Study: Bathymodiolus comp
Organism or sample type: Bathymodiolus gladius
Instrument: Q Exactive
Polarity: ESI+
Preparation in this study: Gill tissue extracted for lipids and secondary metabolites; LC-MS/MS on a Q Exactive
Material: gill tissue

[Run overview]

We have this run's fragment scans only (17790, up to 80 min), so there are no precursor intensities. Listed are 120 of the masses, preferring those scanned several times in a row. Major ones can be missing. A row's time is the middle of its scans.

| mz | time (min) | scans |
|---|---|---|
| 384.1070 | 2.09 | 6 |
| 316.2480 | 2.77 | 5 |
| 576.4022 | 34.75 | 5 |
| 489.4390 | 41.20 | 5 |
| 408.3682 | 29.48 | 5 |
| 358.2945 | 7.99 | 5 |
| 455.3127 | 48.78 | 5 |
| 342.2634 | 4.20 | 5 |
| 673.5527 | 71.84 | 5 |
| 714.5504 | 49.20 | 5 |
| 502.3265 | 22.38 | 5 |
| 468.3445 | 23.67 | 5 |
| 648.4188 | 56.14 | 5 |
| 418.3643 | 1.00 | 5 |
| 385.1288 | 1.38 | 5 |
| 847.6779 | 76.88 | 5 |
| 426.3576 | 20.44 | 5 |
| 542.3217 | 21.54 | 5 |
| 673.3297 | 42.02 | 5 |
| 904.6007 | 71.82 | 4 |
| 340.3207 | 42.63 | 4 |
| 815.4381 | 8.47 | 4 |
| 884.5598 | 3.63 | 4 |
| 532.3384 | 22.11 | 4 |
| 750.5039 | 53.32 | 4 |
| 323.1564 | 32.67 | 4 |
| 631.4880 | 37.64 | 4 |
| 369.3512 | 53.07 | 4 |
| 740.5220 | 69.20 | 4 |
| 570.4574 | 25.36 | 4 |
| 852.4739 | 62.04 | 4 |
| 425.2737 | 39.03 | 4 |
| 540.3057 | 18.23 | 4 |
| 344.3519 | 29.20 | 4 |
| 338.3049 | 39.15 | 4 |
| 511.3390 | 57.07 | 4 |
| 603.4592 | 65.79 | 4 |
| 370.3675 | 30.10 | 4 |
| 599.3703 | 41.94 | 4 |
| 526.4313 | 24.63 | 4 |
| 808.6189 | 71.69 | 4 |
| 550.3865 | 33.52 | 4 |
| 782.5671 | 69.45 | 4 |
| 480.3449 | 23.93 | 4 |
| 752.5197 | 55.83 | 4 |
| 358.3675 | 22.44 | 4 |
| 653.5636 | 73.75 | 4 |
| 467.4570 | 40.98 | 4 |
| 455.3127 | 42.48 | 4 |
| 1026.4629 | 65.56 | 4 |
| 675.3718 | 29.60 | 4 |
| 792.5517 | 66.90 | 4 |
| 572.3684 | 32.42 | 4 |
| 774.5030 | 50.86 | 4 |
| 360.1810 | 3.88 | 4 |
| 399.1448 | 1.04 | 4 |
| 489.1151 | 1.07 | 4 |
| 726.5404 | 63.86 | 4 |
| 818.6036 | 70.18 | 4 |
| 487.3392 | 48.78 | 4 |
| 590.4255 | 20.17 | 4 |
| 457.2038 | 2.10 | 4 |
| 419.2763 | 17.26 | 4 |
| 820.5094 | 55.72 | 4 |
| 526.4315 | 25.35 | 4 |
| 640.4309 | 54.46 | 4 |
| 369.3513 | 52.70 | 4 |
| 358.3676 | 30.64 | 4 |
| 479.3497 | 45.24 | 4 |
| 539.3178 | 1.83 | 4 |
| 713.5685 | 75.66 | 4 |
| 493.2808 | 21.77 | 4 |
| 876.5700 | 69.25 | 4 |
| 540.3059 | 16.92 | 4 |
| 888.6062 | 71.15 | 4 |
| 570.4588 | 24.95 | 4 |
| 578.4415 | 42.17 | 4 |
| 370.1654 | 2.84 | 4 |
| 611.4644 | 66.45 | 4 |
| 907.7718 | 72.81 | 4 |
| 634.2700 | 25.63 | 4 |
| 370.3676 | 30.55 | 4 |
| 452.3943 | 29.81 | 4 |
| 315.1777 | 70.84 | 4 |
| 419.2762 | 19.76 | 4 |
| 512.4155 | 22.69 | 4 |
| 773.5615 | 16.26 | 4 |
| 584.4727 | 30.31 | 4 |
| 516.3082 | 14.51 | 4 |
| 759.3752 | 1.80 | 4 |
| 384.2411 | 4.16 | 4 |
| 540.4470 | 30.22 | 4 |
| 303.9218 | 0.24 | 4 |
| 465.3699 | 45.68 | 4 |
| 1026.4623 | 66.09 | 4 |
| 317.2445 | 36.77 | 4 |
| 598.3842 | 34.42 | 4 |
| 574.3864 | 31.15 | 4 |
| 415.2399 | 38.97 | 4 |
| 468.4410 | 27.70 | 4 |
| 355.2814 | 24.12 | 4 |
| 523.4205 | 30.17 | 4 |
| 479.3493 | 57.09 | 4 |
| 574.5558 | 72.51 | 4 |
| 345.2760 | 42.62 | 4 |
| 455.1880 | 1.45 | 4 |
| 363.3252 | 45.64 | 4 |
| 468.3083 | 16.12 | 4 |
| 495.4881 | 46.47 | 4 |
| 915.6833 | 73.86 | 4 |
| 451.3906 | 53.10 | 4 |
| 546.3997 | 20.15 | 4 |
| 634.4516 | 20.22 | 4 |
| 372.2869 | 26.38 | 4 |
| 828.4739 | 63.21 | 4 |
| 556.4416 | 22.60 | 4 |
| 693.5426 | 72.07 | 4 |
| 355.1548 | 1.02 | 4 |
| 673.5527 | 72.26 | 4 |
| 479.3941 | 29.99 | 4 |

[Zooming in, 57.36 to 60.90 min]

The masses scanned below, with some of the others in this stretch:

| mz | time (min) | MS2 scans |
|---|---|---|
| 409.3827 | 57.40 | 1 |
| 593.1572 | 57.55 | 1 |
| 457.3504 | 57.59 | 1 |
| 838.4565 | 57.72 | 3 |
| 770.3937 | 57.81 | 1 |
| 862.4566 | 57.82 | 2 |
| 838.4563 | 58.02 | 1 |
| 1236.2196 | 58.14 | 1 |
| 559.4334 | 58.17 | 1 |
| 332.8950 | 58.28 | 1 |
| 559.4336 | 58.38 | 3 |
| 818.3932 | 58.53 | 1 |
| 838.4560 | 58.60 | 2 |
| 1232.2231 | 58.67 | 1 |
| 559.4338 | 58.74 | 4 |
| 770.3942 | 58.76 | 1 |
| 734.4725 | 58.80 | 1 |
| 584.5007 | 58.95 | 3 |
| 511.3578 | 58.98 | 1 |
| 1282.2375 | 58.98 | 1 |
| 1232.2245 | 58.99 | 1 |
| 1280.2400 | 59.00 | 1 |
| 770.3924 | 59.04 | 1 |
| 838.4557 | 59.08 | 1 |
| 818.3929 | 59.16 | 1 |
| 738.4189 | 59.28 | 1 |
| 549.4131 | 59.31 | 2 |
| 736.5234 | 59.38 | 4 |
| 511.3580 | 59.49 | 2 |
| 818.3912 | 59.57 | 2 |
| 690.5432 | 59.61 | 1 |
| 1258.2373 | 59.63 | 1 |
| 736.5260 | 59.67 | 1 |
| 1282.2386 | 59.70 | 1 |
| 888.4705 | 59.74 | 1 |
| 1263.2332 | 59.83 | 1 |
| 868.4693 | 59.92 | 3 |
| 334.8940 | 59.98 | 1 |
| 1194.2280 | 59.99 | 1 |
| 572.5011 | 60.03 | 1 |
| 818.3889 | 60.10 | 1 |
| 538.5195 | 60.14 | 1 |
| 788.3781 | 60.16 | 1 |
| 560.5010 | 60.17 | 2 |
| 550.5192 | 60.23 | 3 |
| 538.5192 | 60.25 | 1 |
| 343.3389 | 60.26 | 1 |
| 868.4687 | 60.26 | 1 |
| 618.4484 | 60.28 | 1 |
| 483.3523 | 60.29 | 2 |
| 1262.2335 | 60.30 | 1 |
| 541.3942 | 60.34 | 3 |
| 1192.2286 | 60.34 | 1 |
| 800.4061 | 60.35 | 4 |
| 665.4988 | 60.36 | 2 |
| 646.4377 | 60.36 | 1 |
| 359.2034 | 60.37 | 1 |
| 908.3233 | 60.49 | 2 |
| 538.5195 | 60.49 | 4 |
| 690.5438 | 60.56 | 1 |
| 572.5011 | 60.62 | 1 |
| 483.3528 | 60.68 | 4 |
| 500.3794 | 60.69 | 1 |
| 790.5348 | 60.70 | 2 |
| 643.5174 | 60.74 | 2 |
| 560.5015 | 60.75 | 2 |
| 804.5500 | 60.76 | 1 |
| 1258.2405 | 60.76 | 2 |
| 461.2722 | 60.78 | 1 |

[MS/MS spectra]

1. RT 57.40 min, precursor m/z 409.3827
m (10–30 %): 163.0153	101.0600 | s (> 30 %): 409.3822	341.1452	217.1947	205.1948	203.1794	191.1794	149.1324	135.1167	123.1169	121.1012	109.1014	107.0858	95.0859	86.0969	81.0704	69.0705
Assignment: Low-mass fragments fit 149.1324 C11H17+, 135.1167 C10H15+, 123.1169 C9H15+, 121.1012 C9H13+, 109.1014 C8H13+, 107.0858 C8H11+, 101.0600 C5H9O2+, 95.0859 C7H11+, 86.0969 C5H12N+, 81.0704 C6H9+, 69.0705 C5H9+.

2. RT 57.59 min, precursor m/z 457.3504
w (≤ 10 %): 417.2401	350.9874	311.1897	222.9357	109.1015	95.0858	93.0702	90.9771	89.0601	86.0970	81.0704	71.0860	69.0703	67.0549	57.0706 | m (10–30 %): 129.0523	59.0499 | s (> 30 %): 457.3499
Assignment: Low-mass fragments fit 109.1015 C8H13+, 95.0858 C7H11+, 93.0702 C7H9+, 89.0601 C4H9O2+, 86.0970 C5H12N+, 81.0704 C6H9+, 71.0860 C5H11+, 69.0703 C5H9+, 67.0549 C5H7+. Possible markers: 89.0601 (polyethylene glycol unit), 86.0970 (leucine or isoleucine immonium).

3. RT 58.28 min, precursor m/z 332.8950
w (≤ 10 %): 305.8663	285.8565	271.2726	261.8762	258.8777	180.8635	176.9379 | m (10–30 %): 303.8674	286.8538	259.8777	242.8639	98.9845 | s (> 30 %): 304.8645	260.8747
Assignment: Likely inorganic or metal-containing ion. (p = 0.80)

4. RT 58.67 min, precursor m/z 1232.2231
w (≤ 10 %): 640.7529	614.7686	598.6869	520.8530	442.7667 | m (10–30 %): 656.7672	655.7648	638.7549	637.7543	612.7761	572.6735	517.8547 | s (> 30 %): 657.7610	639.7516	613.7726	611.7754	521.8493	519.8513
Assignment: No confident match or formula.

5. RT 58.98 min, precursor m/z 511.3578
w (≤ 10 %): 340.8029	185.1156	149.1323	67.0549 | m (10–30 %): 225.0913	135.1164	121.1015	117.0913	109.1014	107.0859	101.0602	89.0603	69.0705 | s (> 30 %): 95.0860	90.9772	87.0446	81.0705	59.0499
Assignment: Low-mass fragments fit 149.1323 C11H17+, 121.1015 C9H13+, 117.0913 C6H13O2+, 109.1014 C8H13+, 107.0859 C8H11+, 101.0602 C5H9O2+, 95.0860 C7H11+, 89.0603 C4H9O2+, 87.0446 C4H7O2+, 81.0705 C6H9+, 69.0705 C5H9+, 67.0549 C5H7+. Possible markers: 89.0603 (polyethylene glycol unit).

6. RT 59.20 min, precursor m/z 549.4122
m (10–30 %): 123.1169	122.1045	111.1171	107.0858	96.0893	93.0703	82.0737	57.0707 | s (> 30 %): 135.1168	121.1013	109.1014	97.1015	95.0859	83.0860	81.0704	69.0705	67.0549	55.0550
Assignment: Ion formula probably C31H58NaO6+.
Fragment ions:
m/z 135.1168 C10H15+
m/z 123.1169 C9H15+
m/z 121.1013 C9H13+
m/z 111.1171 C8H15+
m/z 109.1014 C8H13+
m/z 107.0858 C8H11+
m/z 97.1015 C7H13+
m/z 95.0859 C7H11+
m/z 93.0703 C7H9+
m/z 83.0860 C6H11+
m/z 81.0704 C6H9+
m/z 69.0705 C5H9+
m/z 67.0549 C5H7+
m/z 57.0707 C4H9+
m/z 55.0550 C4H7+

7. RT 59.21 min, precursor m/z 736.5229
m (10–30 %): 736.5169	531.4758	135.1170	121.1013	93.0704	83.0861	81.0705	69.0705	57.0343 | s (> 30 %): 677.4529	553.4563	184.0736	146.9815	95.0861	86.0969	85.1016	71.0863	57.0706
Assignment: Likely formula C40H76NO7P ([M+Na]+, ion C40H76NNaO7P+). (p = 0.91). Likely class: Glycerophospholipids.
Fragment ions:
m/z 677.4529 C37H67NaO7P+ (C3H9N lost)
m/z 531.4758 C33H64NaO3+
m/z 146.9815 C2H5NaO4P+
m/z 135.1170 C10H15+
m/z 121.1013 C9H13+
m/z 95.0861 C7H11+
m/z 93.0704 C7H9+
m/z 86.0969 C5H12N+
m/z 85.1016 C6H13+
m/z 83.0861 C6H11+
m/z 81.0705 C6H9+
m/z 71.0863 C5H11+
m/z 69.0705 C5H9+
m/z 57.0706 C4H9+
m/z 57.0343 C3H5O+

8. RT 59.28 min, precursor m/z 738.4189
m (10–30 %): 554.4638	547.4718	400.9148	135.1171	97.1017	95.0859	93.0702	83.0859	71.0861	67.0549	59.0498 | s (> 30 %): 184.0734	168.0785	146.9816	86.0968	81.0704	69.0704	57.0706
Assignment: Low-mass fragments fit 135.1171 C10H15+, 97.1017 C7H13+, 95.0859 C7H11+, 93.0702 C7H9+, 86.0968 C5H12N+, 83.0859 C6H11+, 81.0704 C6H9+, 71.0861 C5H11+, 69.0704 C5H9+, 67.0549 C5H7+, 59.0498 C3H7O+, 57.0706 C4H9+.

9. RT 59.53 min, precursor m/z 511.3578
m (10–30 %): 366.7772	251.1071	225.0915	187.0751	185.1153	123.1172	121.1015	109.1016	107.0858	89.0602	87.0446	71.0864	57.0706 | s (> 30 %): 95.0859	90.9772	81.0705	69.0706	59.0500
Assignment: Low-mass fragments fit 123.1172 C9H15+, 121.1015 C9H13+, 109.1016 C8H13+, 107.0858 C8H11+, 95.0859 C7H11+, 89.0602 C4H9O2+, 87.0446 C4H7O2+, 81.0705 C6H9+, 69.0706 C5H9+, 57.0706 C4H9+. Possible markers: 89.0602 (polyethylene glycol unit).

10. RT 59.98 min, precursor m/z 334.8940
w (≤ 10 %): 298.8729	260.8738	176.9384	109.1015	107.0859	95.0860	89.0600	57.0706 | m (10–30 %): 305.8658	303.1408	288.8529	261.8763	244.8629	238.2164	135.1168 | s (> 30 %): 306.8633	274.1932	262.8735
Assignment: Precursor loses C2H4 to 306.8633, C2H6O to 288.8529. Low-mass fragments fit 109.1015 C8H13+, 107.0859 C8H11+, 95.0860 C7H11+, 89.0600 C4H9O2+, 57.0706 C4H9+.

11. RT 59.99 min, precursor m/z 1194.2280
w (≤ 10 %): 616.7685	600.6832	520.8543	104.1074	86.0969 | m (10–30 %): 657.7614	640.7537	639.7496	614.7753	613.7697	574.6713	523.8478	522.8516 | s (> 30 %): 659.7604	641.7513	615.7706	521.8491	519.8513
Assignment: Low-mass fragments fit 104.1074 C5H14NO+, 86.0969 C5H12N+.

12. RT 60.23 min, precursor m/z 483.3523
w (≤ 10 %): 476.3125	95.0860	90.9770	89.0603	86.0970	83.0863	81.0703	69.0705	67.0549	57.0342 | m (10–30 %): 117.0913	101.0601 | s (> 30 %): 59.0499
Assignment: Likely PPG (8), CC(O)COC(C)COC(C)COC(C)COC(C)COC(C)COC(C)COC(C)CO or a close isomer (C24H50O9, [M+H]+). (p = 0.85). Likely class: Organooxygen compounds.
Structure candidates for C24H50O9 [M+H]+, most likely first:
PPG (8), CC(O)COC(C)COC(C)COC(C)COC(C)COC(C)COC(C)COC(C)CO, p=0.13
CC(O)COC(C)COC(C)COC(C)COCC(C)OCC(C)OCC(C)OCC(C)O, p=0.08
something else, p=0.79
Fragment ions:
m/z 117.0913 C6H13O2+
m/z 101.0601 C5H9O2+
m/z 95.0860 C7H11+
m/z 89.0603 C4H9O2+
m/z 83.0863 C6H11+
m/z 81.0703 C6H9+
m/z 69.0705 C5H9+
m/z 67.0549 C5H7+
m/z 59.0499 C3H7O+
m/z 57.0342 C3H5O+

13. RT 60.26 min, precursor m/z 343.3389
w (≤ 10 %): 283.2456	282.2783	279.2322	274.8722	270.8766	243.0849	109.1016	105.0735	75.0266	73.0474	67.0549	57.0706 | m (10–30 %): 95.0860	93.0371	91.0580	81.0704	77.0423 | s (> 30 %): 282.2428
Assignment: Low-mass fragments fit 109.1016 C8H13+, 95.0860 C7H11+, 81.0704 C6H9+, 67.0549 C5H7+.

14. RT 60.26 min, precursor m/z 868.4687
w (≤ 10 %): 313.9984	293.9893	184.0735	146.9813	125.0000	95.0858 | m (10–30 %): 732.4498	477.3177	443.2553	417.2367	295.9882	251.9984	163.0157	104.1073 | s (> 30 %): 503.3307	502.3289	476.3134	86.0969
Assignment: Low-mass fragments fit 104.1073 C5H14NO+, 95.0858 C7H11+, 86.0969 C5H12N+. Possible markers: 104.1073 (choline).

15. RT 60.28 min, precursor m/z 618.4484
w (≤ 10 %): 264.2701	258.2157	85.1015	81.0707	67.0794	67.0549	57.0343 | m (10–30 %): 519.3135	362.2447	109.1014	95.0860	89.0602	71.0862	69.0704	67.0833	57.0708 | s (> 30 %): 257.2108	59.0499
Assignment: The ion is C33H65NO7P+.

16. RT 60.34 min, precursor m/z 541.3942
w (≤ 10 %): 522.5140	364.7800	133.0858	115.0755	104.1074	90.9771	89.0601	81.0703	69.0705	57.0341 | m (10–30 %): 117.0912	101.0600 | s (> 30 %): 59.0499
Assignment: Likely PPG (9), CC(O)COC(C)COC(C)COC(C)COC(C)COC(C)COC(C)COC(C)COC(C)CO (C27H56O10, [M+H]+). (p = 0.70). Likely class: Organooxygen compounds.
Structure candidates for C27H56O10 [M+H]+, most likely first:
PPG (9), CC(O)COC(C)COC(C)COC(C)COC(C)COC(C)COC(C)COC(C)COC(C)CO, p=0.70
something else, p=0.30
Fragment ions:
m/z 133.0858 C6H13O3+
m/z 117.0912 C6H13O2+
m/z 115.0755 C6H11O2+
m/z 101.0600 C5H9O2+
m/z 89.0601 C4H9O2+
m/z 81.0703 C6H9+
m/z 69.0705 C5H9+
m/z 59.0499 C3H7O+
m/z 57.0341 C3H5O+

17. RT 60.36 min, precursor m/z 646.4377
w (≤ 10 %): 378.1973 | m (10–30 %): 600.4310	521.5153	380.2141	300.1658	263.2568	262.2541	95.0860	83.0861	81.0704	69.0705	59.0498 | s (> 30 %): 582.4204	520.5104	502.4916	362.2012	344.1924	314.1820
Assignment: Low-mass fragments fit 95.0860 C7H11+, 83.0861 C6H11+, 81.0704 C6H9+, 69.0705 C5H9+, 59.0498 C3H7O+.

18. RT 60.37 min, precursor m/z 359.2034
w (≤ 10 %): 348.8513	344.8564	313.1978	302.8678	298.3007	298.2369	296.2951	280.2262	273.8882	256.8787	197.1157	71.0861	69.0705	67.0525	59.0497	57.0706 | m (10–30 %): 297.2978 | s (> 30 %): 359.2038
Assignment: Ion formula probably C16H32NaO7+. This spectrum alone may not be enough to confirm it.

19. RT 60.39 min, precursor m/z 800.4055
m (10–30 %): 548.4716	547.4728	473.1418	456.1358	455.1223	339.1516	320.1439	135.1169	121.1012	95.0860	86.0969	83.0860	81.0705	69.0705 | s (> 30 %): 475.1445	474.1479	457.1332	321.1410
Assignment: Low-mass fragments fit 135.1169 C10H15+, 121.1012 C9H13+, 95.0860 C7H11+, 86.0969 C5H12N+, 83.0860 C6H11+, 81.0705 C6H9+, 69.0705 C5H9+.

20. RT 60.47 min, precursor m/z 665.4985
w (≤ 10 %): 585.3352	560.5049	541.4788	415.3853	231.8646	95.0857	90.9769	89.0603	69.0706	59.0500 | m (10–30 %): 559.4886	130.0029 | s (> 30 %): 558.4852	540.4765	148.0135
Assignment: Likely formula C36H71N2O5P ([M+Na]+, ion C36H71N2NaO5P+). This ion alone may not settle the call. (p = 0.82).
Fragment ions:
m/z 540.4765 C34H63NNaO2+
m/z 148.0135 C2H8NNaO3P+
m/z 95.0857 C7H11+
m/z 69.0706 C5H9+
m/z 59.0500 C3H7O+

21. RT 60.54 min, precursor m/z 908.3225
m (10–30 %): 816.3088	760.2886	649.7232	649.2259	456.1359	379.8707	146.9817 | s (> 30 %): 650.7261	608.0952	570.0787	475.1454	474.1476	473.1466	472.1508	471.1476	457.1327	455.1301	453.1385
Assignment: Unassigned.

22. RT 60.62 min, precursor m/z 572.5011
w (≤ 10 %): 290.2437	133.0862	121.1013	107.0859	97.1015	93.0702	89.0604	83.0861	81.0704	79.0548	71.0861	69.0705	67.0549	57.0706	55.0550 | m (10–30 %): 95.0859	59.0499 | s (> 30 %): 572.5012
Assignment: Likely formula C35H67NO3 ([M+Na]+, ion C35H67NNaO3+). (p = 0.77).
Fragment ions:
m/z 572.5012 precursor
m/z 121.1013 C9H13+
m/z 107.0859 C8H11+
m/z 97.1015 C7H13+
m/z 95.0859 C7H11+
m/z 93.0702 C7H9+
m/z 83.0861 C6H11+
m/z 81.0704 C6H9+
m/z 79.0548 C6H7+
m/z 71.0861 C5H11+
m/z 69.0705 C5H9+
m/z 67.0549 C5H7+
m/z 59.0499 C3H7O+
m/z 57.0706 C4H9+
m/z 55.0550 C4H7+

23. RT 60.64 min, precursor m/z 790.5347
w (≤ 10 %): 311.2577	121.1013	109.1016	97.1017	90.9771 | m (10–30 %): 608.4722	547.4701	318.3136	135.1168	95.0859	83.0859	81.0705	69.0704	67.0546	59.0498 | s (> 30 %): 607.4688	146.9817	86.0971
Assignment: Likely formula C43H78NO8P ([M+Na]+, ion C43H78NNaO8P+). (p = 0.89). Likely class: Glycerophospholipids.
Fragment ions:
m/z 547.4701 C33H64NaO4+
m/z 318.3136 C20H41NNa+
m/z 146.9817 C2H5NaO4P+
m/z 135.1168 C10H15+
m/z 121.1013 C9H13+
m/z 109.1016 C8H13+
m/z 97.1017 C7H13+
m/z 95.0859 C7H11+
m/z 86.0971 C5H12N+
m/z 83.0859 C6H11+
m/z 81.0705 C6H9+
m/z 69.0704 C5H9+
m/z 67.0546 C5H7+
m/z 59.0498 C3H7O+

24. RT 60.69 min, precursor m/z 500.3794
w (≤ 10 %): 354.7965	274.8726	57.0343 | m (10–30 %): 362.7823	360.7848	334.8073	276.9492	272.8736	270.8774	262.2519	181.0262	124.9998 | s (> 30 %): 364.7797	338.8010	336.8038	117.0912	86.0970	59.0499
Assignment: Ion formula probably C24H54NO9+.

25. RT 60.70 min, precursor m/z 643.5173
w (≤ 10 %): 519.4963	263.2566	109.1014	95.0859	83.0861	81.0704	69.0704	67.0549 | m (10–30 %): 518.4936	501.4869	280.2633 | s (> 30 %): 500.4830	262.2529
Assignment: Tentatively CCCCCCCCCC=CCCC=CC(O)C(COP(=O)(O)CCN)NC(=O)CCCCCCCCCCCCCCC or a related isomer (C36H71N2O5P, [M+H]+). (p = 0.52). Likely class: Sphingolipids.
Structure candidates for C36H71N2O5P [M+H]+, most likely first:
CCCCCCCCCC=CCCC=CC(O)C(COP(=O)(O)CCN)NC(=O)CCCCCCCCCCCCCCC, p=0.28
something else, p=0.72
Fragment ions:
m/z 518.4936 C34H64NO2+
m/z 500.4830 C34H62NO+
m/z 280.2633 C18H34NO+
m/z 262.2529 C18H32N+
m/z 109.1014 C8H13+
m/z 95.0859 C7H11+
m/z 83.0861 C6H11+
m/z 81.0704 C6H9+
m/z 69.0704 C5H9+
m/z 67.0549 C5H7+

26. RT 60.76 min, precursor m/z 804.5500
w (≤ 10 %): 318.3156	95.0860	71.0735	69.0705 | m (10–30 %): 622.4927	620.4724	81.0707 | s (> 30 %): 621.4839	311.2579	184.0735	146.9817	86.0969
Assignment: Likely formula C44H80NO8P ([M+Na]+, ion C44H80NNaO8P+). (p = 0.89). Likely class: Glycerophospholipids.
Fragment ions:
m/z 318.3156 C22H40N+
m/z 311.2579 C19H35O3+
m/z 146.9817 C2H5NaO4P+
m/z 95.0860 C7H11+
m/z 86.0969 C5H12N+
m/z 81.0707 C6H9+
m/z 69.0705 C5H9+

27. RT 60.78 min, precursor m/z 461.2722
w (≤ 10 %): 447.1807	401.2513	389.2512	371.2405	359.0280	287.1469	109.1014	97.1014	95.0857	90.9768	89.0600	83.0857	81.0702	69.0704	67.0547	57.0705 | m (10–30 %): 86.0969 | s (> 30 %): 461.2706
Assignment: Precursor loses C2H4O2 to 401.2513. Low-mass fragments fit 109.1014 C8H13+, 97.1014 C7H13+, 95.0857 C7H11+, 89.0600 C4H9O2+, 86.0969 C5H12N+, 83.0857 C6H11+, 81.0702 C6H9+, 69.0704 C5H9+, 67.0547 C5H7+, 57.0705 C4H9+. Possible markers: 89.0600 (polyethylene glycol unit).

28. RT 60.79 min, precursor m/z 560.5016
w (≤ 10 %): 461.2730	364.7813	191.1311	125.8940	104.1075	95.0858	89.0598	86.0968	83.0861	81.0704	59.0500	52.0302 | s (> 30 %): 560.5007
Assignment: Ion formula probably C34H67NNaO3+. (p = 0.50).
Fragment ions:
m/z 560.5007 precursor
m/z 104.1075 C5H14NO+
m/z 95.0858 C7H11+
m/z 86.0968 C5H12N+
m/z 83.0861 C6H11+
m/z 81.0704 C6H9+
m/z 59.0500 C3H7O+

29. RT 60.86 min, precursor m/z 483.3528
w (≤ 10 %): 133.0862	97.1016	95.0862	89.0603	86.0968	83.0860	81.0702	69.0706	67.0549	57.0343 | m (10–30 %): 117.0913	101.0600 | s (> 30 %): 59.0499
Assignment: Likely PPG (8), CC(O)COC(C)COC(C)COC(C)COC(C)COC(C)COC(C)COC(C)CO or a close isomer (C24H50O9, [M+H]+). (p = 0.85). Likely class: Organooxygen compounds.
Structure candidates for C24H50O9 [M+H]+, most likely first:
PPG (8), CC(O)COC(C)COC(C)COC(C)COC(C)COC(C)COC(C)COC(C)CO, p=0.13
CC(O)COC(C)COC(C)COC(C)COCC(C)OCC(C)OCC(C)OCC(C)O, p=0.08
something else, p=0.79
Fragment ions:
m/z 133.0862 C6H13O3+
m/z 117.0913 C6H13O2+
m/z 101.0600 C5H9O2+
m/z 97.1016 C7H13+
m/z 95.0862 C7H11+
m/z 89.0603 C4H9O2+
m/z 83.0860 C6H11+
m/z 81.0702 C6H9+
m/z 69.0706 C5H9+
m/z 67.0549 C5H7+
m/z 59.0499 C3H7O+
m/z 57.0343 C3H5O+

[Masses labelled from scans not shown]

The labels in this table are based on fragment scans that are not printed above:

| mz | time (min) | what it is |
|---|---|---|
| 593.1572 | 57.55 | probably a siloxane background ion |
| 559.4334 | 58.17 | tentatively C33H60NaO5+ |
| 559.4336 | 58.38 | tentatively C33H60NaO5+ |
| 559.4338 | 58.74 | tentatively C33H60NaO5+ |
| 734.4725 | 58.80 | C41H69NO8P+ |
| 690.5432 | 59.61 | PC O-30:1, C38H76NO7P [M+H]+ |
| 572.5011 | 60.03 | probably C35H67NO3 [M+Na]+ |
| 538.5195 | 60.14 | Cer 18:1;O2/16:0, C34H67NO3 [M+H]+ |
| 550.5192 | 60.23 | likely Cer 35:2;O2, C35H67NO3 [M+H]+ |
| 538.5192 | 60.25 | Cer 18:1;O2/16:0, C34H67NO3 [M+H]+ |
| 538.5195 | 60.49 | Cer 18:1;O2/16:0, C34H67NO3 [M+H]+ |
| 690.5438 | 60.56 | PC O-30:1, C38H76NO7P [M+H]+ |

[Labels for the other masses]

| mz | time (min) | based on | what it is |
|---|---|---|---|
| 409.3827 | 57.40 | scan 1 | unassigned |
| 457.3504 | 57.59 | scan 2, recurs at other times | unassigned (perhaps background, or a peak's tail) |
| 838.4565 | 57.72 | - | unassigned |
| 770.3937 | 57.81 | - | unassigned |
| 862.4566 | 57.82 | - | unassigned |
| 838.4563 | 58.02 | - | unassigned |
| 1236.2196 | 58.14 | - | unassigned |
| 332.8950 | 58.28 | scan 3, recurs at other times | probably an inorganic or metal-containing ion (perhaps background, or a peak's tail) |
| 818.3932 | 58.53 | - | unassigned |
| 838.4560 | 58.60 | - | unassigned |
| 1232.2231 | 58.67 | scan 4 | unassigned |
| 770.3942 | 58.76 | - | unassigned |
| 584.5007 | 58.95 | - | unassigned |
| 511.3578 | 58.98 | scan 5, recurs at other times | unassigned (perhaps background, or a peak's tail) |
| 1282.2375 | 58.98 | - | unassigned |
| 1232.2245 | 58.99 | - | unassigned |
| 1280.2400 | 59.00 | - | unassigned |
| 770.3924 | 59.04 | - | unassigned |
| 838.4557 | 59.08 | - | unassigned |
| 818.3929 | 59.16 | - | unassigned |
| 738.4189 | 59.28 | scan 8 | unassigned |
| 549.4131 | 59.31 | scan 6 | tentatively C31H58NaO6+ |
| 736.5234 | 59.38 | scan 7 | probably C40H76NO7P [M+Na]+ |
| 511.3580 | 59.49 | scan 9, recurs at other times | unassigned (perhaps background, or a peak's tail) |
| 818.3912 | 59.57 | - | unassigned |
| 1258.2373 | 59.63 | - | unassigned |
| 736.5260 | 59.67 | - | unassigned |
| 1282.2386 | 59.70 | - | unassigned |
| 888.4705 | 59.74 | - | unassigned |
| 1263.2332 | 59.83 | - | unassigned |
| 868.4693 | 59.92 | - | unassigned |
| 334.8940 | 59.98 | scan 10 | unassigned |
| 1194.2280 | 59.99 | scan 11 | unassigned |
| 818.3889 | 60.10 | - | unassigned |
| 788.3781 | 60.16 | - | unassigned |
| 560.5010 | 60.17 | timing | probably [M+Na]+ of the molecule that gives 538.5192 (Cer 18:1;O2/16:0) |
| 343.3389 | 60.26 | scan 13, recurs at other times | unassigned (perhaps background, or a peak's tail) |
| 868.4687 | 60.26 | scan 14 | unassigned |
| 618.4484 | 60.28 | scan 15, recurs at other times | probably C33H65NO7P+ (perhaps background, or a peak's tail) |
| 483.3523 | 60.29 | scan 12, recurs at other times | likely PPG (8) or an isomer, C24H50O9 [M+H]+, usually a lab contaminant (perhaps background, or a peak's tail) |
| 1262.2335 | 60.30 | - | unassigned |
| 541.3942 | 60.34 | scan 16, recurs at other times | likely PPG (9), C27H56O10 [M+H]+, usually a lab contaminant (perhaps background, or a peak's tail) |
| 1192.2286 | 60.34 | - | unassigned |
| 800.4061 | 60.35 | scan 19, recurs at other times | unassigned (perhaps background, or a peak's tail) |
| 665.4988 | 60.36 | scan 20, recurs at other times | probably C36H71N2O5P [M+Na]+ (perhaps background, or a peak's tail) |
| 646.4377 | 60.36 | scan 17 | unassigned |
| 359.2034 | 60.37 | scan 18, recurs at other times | tentatively C16H32NaO7+ (perhaps background, or a peak's tail) |
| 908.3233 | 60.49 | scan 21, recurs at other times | unassigned (perhaps background, or a peak's tail) |
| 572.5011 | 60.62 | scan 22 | probably C35H67NO3 [M+Na]+ |
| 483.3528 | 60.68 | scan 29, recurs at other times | likely PPG (8) or an isomer, C24H50O9 [M+H]+, usually a lab contaminant (perhaps background, or a peak's tail) |
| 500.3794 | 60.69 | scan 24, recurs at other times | tentatively C24H54NO9+ (perhaps background, or a peak's tail) |
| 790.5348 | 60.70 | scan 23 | probably C43H78NO8P [M+Na]+ |
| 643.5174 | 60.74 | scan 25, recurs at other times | tentatively CCCCCCCCCC=CCCC=CC(O)C(COP(=O)(O)CCN)NC(=O)CCCCCCCCCCCCCCC or an isomer, C36H71N2O5P [M+H]+ (perhaps background, or a peak's tail) |
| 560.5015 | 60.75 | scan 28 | tentatively C34H67NNaO3+ |
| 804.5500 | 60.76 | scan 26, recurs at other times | probably C44H80NO8P [M+Na]+ (perhaps background, or a peak's tail) |
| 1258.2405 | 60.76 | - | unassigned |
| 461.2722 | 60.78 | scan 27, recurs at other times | unassigned (perhaps background, or a peak's tail) |

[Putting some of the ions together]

- At 60.25 min, 2 masses probably come from one molecule, Cer 18:1;O2/16:0 (C34H67NO3): 538.5192 [M+H]+ and 560.5010 [M+Na]+.